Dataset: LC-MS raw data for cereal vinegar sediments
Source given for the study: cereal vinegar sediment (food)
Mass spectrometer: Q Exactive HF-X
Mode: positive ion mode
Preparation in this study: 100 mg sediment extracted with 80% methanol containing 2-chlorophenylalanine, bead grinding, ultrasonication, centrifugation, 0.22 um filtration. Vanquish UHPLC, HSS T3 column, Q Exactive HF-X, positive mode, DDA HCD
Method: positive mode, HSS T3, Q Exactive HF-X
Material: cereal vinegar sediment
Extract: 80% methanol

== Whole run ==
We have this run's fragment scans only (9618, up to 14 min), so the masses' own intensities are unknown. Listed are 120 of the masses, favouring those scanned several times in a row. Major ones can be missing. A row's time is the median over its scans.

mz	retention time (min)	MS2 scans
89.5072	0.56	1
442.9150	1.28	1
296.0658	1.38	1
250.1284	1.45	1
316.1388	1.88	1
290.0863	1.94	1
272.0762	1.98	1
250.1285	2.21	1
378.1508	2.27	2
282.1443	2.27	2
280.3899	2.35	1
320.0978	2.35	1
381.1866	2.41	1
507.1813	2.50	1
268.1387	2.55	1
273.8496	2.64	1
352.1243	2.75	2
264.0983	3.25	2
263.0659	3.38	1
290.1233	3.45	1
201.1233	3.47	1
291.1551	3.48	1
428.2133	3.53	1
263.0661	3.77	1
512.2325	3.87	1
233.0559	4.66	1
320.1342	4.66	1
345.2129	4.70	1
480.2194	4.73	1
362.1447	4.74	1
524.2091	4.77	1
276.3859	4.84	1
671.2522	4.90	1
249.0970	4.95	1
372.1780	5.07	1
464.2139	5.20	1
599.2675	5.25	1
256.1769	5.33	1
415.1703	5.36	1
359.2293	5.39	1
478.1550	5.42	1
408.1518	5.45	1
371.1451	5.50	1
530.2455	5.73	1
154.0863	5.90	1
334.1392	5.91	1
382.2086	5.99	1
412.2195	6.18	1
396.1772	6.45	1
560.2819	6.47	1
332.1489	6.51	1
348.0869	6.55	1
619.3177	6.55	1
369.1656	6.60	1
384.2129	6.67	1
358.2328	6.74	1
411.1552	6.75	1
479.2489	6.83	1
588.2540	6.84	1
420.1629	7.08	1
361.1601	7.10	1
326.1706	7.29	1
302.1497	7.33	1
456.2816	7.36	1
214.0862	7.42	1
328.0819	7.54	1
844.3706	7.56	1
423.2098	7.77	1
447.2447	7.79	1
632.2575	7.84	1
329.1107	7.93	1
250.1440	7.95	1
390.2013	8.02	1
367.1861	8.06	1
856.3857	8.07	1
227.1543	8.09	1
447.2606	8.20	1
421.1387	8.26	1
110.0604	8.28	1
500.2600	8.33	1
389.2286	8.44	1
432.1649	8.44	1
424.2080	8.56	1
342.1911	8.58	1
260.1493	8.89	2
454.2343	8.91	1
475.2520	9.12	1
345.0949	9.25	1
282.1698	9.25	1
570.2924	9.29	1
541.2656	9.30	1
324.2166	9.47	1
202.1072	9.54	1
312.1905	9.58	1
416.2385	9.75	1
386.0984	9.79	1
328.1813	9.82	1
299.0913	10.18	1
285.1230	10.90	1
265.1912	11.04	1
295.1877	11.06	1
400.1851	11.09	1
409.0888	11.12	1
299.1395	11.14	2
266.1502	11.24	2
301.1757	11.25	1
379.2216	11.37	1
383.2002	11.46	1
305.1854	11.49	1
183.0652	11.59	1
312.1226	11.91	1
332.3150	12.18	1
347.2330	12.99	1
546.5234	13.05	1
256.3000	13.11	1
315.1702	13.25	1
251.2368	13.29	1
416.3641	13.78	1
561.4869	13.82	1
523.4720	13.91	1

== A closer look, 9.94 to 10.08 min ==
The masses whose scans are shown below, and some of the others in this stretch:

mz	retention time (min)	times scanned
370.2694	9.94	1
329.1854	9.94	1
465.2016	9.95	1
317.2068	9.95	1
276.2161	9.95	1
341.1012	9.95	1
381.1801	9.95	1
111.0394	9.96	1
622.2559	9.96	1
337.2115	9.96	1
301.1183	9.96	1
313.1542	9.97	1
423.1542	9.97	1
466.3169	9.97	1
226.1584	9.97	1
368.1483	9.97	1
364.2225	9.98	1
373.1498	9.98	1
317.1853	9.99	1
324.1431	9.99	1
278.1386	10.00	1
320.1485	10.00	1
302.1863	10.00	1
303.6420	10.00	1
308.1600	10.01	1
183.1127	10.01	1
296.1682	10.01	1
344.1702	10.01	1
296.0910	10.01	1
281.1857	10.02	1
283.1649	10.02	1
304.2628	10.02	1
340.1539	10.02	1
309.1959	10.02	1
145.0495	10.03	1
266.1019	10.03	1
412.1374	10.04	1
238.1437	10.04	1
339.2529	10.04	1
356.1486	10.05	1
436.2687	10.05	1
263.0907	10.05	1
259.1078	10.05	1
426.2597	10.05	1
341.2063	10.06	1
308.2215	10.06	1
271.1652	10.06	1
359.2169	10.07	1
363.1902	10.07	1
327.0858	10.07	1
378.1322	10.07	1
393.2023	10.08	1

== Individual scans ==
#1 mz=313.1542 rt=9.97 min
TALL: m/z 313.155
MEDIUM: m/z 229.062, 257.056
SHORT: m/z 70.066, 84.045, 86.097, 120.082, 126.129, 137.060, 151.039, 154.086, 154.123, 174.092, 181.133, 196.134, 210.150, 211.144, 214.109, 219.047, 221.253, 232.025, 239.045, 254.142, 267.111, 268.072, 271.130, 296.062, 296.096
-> The ion is C18H21N2O3+. A better scan would help confirm this.

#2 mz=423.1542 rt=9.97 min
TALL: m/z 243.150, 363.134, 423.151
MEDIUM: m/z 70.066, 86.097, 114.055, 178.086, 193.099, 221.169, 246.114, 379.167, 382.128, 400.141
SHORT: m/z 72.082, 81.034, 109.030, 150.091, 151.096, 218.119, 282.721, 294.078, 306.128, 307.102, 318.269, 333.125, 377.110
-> Mass differences fit CO2 to 379.167, C2H4O2 to 363.134. Small ions: 114.055 C5H8NO2+, 86.097 C5H12N+, 81.034 C5H5O+, 72.082 C4H10N+, 70.066 C4H8N+. No formula scored well. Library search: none.

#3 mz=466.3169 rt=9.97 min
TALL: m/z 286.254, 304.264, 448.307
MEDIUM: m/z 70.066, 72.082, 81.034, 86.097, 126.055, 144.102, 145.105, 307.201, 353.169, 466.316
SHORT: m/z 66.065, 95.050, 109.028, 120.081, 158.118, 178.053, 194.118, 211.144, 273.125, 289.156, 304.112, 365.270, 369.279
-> The ion is C26H44NO6+. Confidence 1.00.
Peak assignments:
  70.066 = C4H8N+
  72.082 = C4H10N+
  81.034 = C5H5O+
  86.097 = C5H12N+
  95.050 = C6H7O+
  109.028 = C6H5O2+
  120.081 = C8H10N+
  126.055 = C6H8NO2+
  144.102 = C7H14NO2+
  194.118 = C11H16NO2+
  286.254 = C20H32N+
  304.264 = C20H34NO+
  365.270 = C22H37O4+
  448.307 = C26H42NO5+ (loss of H2O)
  466.316 = precursor

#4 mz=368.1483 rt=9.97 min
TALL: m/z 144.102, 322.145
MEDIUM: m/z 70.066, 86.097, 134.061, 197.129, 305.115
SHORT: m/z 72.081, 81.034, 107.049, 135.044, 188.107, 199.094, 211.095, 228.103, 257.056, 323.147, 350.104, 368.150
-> Ion formula probably C21H22NO5+. Confidence 0.69.
Peak assignments:
  70.066 = C4H8N+
  86.097 = C5H12N+
  134.061 = C8H8NO+
  144.102 = C7H14NO2+
  228.103 = C14H14NO2+
  322.145 = C20H20NO3+ (loss of CH2O2)
  368.150 = precursor

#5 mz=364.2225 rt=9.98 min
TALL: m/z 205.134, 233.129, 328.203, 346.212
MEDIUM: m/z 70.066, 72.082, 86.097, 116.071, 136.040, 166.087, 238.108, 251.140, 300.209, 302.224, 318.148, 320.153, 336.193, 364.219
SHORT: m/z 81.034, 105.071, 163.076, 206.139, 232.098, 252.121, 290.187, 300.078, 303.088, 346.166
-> Likely formula C19H29N3O4 ([M+H]+, ion C19H30N3O4+). Confidence 0.83.
Peak assignments:
  70.066 = C4H8N+
  72.082 = C4H10N+
  81.034 = C5H5O+
  86.097 = C5H12N+
  116.071 = C5H10NO2+
  136.040 = C7H6NO2+
  166.087 = C9H12NO2+
  205.134 = C12H17N2O+
  232.098 = C13H14NO3+
  233.129 = C13H17N2O2+
  238.108 = C12H16NO4+
  251.140 = C13H19N2O3+
  290.187 = C16H24N3O2+ (loss of C3H6O2)
  300.209 = C18H26N3O+ (loss of CH2O2 + H2O)
  302.224 = C18H28N3O+ (loss of CH2O3)
  328.203 = C19H26N3O2+ (loss of 2 H2O)
  336.193 = C17H26N3O4+ (loss of C2H4)

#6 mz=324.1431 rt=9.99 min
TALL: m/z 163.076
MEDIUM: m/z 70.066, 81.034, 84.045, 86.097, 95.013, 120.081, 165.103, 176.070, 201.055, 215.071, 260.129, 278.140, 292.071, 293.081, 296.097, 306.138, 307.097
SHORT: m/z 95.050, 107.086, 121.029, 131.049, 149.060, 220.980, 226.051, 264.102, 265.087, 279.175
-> Mass differences fit CH2O2 + H2O to 260.129. Small ions: 165.103 C9H13N2O+, 120.081 C8H10N+, 95.013 C5H3O2+, 86.097 C5H12N+, 84.045 C4H6NO+, 81.034 C5H5O+, 70.066 C4H8N+. Candidate ion formulas, none certain: C16H22NO6+ 0.43. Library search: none.

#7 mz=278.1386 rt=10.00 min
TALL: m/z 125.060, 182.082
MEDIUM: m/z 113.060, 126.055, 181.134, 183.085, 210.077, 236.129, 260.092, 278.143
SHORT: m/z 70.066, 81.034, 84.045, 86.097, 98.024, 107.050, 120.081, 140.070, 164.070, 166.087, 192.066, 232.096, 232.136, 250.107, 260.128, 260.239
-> Likely formula C15H19NO4 ([M+H]+, ion C15H20NO4+). Confidence 0.93.
Peak assignments:
  113.060 = C6H9O2+
  125.060 = C7H9O2+
  126.055 = C6H8NO2+
  182.082 = C9H12NO3+ (loss of C6H8O)
  210.077 = C10H12NO4+ (loss of C5H8)
  236.129 = C13H18NO3+ (loss of C2H2O)
  278.143 = precursor

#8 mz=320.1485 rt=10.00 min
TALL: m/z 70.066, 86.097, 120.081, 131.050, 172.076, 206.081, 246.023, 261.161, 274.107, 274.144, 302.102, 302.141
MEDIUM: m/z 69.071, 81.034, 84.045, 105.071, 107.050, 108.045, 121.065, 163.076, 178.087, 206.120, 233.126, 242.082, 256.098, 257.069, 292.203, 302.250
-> Ion formula probably C17H22NO5+. Another ion of the same compound would help confirm this. Confidence 0.76.
Peak assignments:
  69.071 = C5H9+
  70.066 = C4H8N+
  81.034 = C5H5O+
  84.045 = C4H6NO+
  86.097 = C5H12N+
  105.071 = C8H9+
  107.050 = C7H7O+
  108.045 = C6H6NO+
  120.081 = C8H10N+
  121.065 = C8H9O+
  131.050 = C9H7O+
  163.076 = C10H11O2+
  172.076 = C11H10NO+
  178.087 = C10H12NO2+
  206.081 = C11H12NO3+
  242.082 = C14H12NO3+
  256.098 = C15H14NO3+
  274.144 = C16H20NO3+ (loss of CH2O2)
  302.141 = C17H20NO4+ (loss of H2O)

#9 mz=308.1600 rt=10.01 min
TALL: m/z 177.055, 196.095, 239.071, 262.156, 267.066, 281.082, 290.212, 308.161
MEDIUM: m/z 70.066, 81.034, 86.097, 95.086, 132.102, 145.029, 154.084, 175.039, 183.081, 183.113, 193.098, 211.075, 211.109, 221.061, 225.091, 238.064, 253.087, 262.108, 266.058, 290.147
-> Mass differences fit CH2O2 to 262.156. Small ions: 132.102 C6H14NO2+, 95.086 C7H11+, 86.097 C5H12N+, 81.034 C5H5O+, 70.066 C4H8N+. No formula scored well. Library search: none.

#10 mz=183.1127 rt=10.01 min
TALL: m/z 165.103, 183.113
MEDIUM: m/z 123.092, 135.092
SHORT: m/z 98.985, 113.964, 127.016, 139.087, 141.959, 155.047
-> The ion is C9H15N2O2+. Confidence 0.99.
Peak assignments:
  123.092 = C7H11N2+ (loss of C2H4O2)
  135.092 = C8H11N2+ (loss of CH4O2)
  139.087 = C7H11N2O+ (loss of C2H4O)
  165.103 = C9H13N2O+ (loss of H2O)
  183.113 = precursor

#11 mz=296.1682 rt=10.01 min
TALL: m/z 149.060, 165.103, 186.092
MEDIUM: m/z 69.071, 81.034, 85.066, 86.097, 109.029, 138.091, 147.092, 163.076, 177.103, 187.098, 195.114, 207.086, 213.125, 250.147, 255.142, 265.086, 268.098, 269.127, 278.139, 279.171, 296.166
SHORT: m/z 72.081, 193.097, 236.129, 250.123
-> Small ions: 109.029 C6H5O2+, 86.097 C5H12N+, 85.066 C5H9O+, 81.034 C5H5O+, 69.071 C5H9+. No formula scored well. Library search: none.

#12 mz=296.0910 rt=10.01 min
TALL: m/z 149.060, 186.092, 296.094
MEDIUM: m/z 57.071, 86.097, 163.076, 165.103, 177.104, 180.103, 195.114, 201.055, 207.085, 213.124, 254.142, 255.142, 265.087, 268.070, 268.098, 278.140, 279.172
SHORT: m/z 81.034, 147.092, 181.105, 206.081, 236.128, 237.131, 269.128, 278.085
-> Mass differences fit CO to 268.098. Small ions: 165.103 C9H13N2O+, 86.097 C5H12N+. Candidate ion formulas, none certain: C17H14NO4+ 0.45. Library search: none.

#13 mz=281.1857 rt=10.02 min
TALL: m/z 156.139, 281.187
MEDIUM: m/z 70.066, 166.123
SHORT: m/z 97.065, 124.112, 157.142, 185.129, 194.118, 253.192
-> The ion is C15H25N2O3+. Confidence 0.95. Likely class: Carboxylic acids and derivatives.
Peak assignments:
  70.066 = C4H8N+
  156.139 = C9H18NO+
  166.123 = C10H16NO+
  253.192 = C14H25N2O2+ (loss of CO)
  281.187 = precursor

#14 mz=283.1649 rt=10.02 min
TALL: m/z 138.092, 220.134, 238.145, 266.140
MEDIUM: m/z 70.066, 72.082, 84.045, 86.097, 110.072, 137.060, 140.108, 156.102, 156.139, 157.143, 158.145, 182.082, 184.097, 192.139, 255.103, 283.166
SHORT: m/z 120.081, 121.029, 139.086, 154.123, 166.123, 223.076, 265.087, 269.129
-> The ion is C14H23N2O4+. Confidence 0.93.
Peak assignments:
  70.066 = C4H8N+
  72.082 = C4H10N+
  84.045 = C4H6NO+
  86.097 = C5H12N+
  137.060 = C8H9O2+
  138.092 = C8H12NO+
  140.108 = C8H14NO+
  156.102 = C8H14NO2+
  156.139 = C9H18NO+
  166.123 = C10H16NO+
  182.082 = C9H12NO3+
  184.097 = C9H14NO3+ (loss of C5H9NO)
  192.139 = C12H18NO+ (loss of C2H5NO3)
  220.134 = C13H18NO2+ (loss of CH5NO2)
  238.145 = C13H20NO3+ (loss of CH3NO)
  266.140 = C14H20NO4+ (loss of NH3)
  283.166 = precursor

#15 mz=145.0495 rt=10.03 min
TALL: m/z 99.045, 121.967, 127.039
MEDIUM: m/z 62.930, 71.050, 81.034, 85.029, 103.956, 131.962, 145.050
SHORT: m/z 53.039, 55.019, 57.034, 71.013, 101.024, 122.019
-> The ion is C6H9O4+. Confidence 0.99.
Peak assignments:
  71.050 = C4H7O+ (loss of C2H2O3)
  81.034 = C5H5O+ (loss of CH2O2 + H2O)
  85.029 = C4H5O2+ (loss of C2H4O2)
  99.045 = C5H7O2+ (loss of CH2O2)
  127.039 = C6H7O3+ (loss of H2O)
  145.050 = precursor

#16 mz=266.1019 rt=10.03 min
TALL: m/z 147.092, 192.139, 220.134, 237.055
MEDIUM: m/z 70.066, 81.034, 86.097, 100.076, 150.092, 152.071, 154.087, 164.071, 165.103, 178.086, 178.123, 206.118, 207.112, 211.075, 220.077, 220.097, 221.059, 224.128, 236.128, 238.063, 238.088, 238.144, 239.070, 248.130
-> Ion formula probably C13H16NO5+. Another ion of the same compound would help confirm this. Much of the strong signal is not assigned to this ion.

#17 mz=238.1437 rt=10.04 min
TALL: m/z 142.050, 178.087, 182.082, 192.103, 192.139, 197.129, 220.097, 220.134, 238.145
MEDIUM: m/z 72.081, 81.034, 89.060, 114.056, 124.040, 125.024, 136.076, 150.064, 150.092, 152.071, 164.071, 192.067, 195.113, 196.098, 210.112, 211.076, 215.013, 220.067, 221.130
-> The ion is C13H20NO3+. Confidence 1.00.
Peak assignments:
  72.081 = C4H10N+
  81.034 = C5H5O+
  114.056 = C5H8NO2+
  124.040 = C6H6NO2+
  125.024 = C6H5O3+
  136.076 = C8H10NO+
  142.050 = C6H8NO3+ (loss of C7H12)
  150.092 = C9H12NO+ (loss of C4H8O2)
  152.071 = C8H10NO2+ (loss of C5H10O)
  164.071 = C9H10NO2+ (loss of C4H10O)
  178.087 = C10H12NO2+ (loss of C3H8O)
  182.082 = C9H12NO3+ (loss of C4H8)
  192.103 = C11H14NO2+ (loss of C2H6O)
  192.139 = C12H18NO+ (loss of CH2O2)
  196.098 = C10H14NO3+ (loss of C3H6)
  220.134 = C13H18NO2+ (loss of H2O)
  238.145 = precursor

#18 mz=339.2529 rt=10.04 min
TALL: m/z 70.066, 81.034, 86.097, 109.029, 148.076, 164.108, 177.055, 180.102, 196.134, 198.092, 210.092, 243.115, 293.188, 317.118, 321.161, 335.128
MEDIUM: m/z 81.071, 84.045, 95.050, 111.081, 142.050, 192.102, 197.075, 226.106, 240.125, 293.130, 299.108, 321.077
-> Small ions: 111.081 C7H11O+, 109.029 C6H5O2+, 95.050 C6H7O+, 86.097 C5H12N+, 84.045 C4H6NO+, 81.071 C6H9+, 81.034 C5H5O+, 70.066 C4H8N+. No formula scored well. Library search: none.

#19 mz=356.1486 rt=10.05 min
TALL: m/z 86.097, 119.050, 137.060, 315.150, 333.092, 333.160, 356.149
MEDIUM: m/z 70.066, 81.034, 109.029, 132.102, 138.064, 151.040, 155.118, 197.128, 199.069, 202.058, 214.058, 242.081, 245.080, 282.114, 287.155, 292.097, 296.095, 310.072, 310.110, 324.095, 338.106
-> Small ions: 109.029 C6H5O2+, 86.097 C5H12N+, 81.034 C5H5O+, 70.066 C4H8N+. No formula scored well. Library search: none.

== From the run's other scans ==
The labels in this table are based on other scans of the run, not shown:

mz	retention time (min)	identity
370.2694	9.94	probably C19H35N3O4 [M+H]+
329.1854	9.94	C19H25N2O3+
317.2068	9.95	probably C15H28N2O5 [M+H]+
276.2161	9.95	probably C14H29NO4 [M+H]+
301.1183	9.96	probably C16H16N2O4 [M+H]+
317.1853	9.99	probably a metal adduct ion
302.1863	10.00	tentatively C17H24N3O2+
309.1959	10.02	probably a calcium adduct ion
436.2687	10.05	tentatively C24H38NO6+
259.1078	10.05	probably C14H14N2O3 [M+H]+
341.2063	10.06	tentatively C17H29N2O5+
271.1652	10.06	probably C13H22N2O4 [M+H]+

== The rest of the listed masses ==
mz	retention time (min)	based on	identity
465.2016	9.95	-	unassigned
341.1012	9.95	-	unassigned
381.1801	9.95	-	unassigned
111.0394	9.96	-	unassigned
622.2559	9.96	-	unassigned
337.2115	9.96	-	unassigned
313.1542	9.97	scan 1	probably C18H21N2O3+
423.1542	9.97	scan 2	unassigned
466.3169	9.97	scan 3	C26H44NO6+
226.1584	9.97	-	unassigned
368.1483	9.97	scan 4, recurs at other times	tentatively C21H22NO5+ (perhaps background, or a peak's tail)
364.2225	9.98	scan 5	probably C19H29N3O4 [M+H]+
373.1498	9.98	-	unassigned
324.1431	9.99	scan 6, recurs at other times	unassigned (perhaps background, or a peak's tail)
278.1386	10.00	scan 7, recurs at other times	probably C15H19NO4 [M+H]+ (perhaps background, or a peak's tail)
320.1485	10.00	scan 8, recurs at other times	tentatively C17H22NO5+ (perhaps background, or a peak's tail)
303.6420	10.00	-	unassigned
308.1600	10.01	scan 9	unassigned
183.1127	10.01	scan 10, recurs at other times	C9H15N2O2+ (perhaps background, or a peak's tail)
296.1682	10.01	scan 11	unassigned
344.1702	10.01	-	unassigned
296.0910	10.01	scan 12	unassigned
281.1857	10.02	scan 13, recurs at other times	C15H25N2O3+ (perhaps background, or a peak's tail)
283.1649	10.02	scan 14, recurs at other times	C14H23N2O4+ (perhaps background, or a peak's tail)
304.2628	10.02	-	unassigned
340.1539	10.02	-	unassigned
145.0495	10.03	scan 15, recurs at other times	C6H9O4+ (perhaps background, or a peak's tail)
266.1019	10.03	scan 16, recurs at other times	tentatively C13H16NO5+ (the spectrum may be mixed) (perhaps background, or a peak's tail)
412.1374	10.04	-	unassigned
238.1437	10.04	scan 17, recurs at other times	C13H20NO3+ (perhaps background, or a peak's tail)
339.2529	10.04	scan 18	unassigned
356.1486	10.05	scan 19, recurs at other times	unassigned (perhaps background, or a peak's tail)
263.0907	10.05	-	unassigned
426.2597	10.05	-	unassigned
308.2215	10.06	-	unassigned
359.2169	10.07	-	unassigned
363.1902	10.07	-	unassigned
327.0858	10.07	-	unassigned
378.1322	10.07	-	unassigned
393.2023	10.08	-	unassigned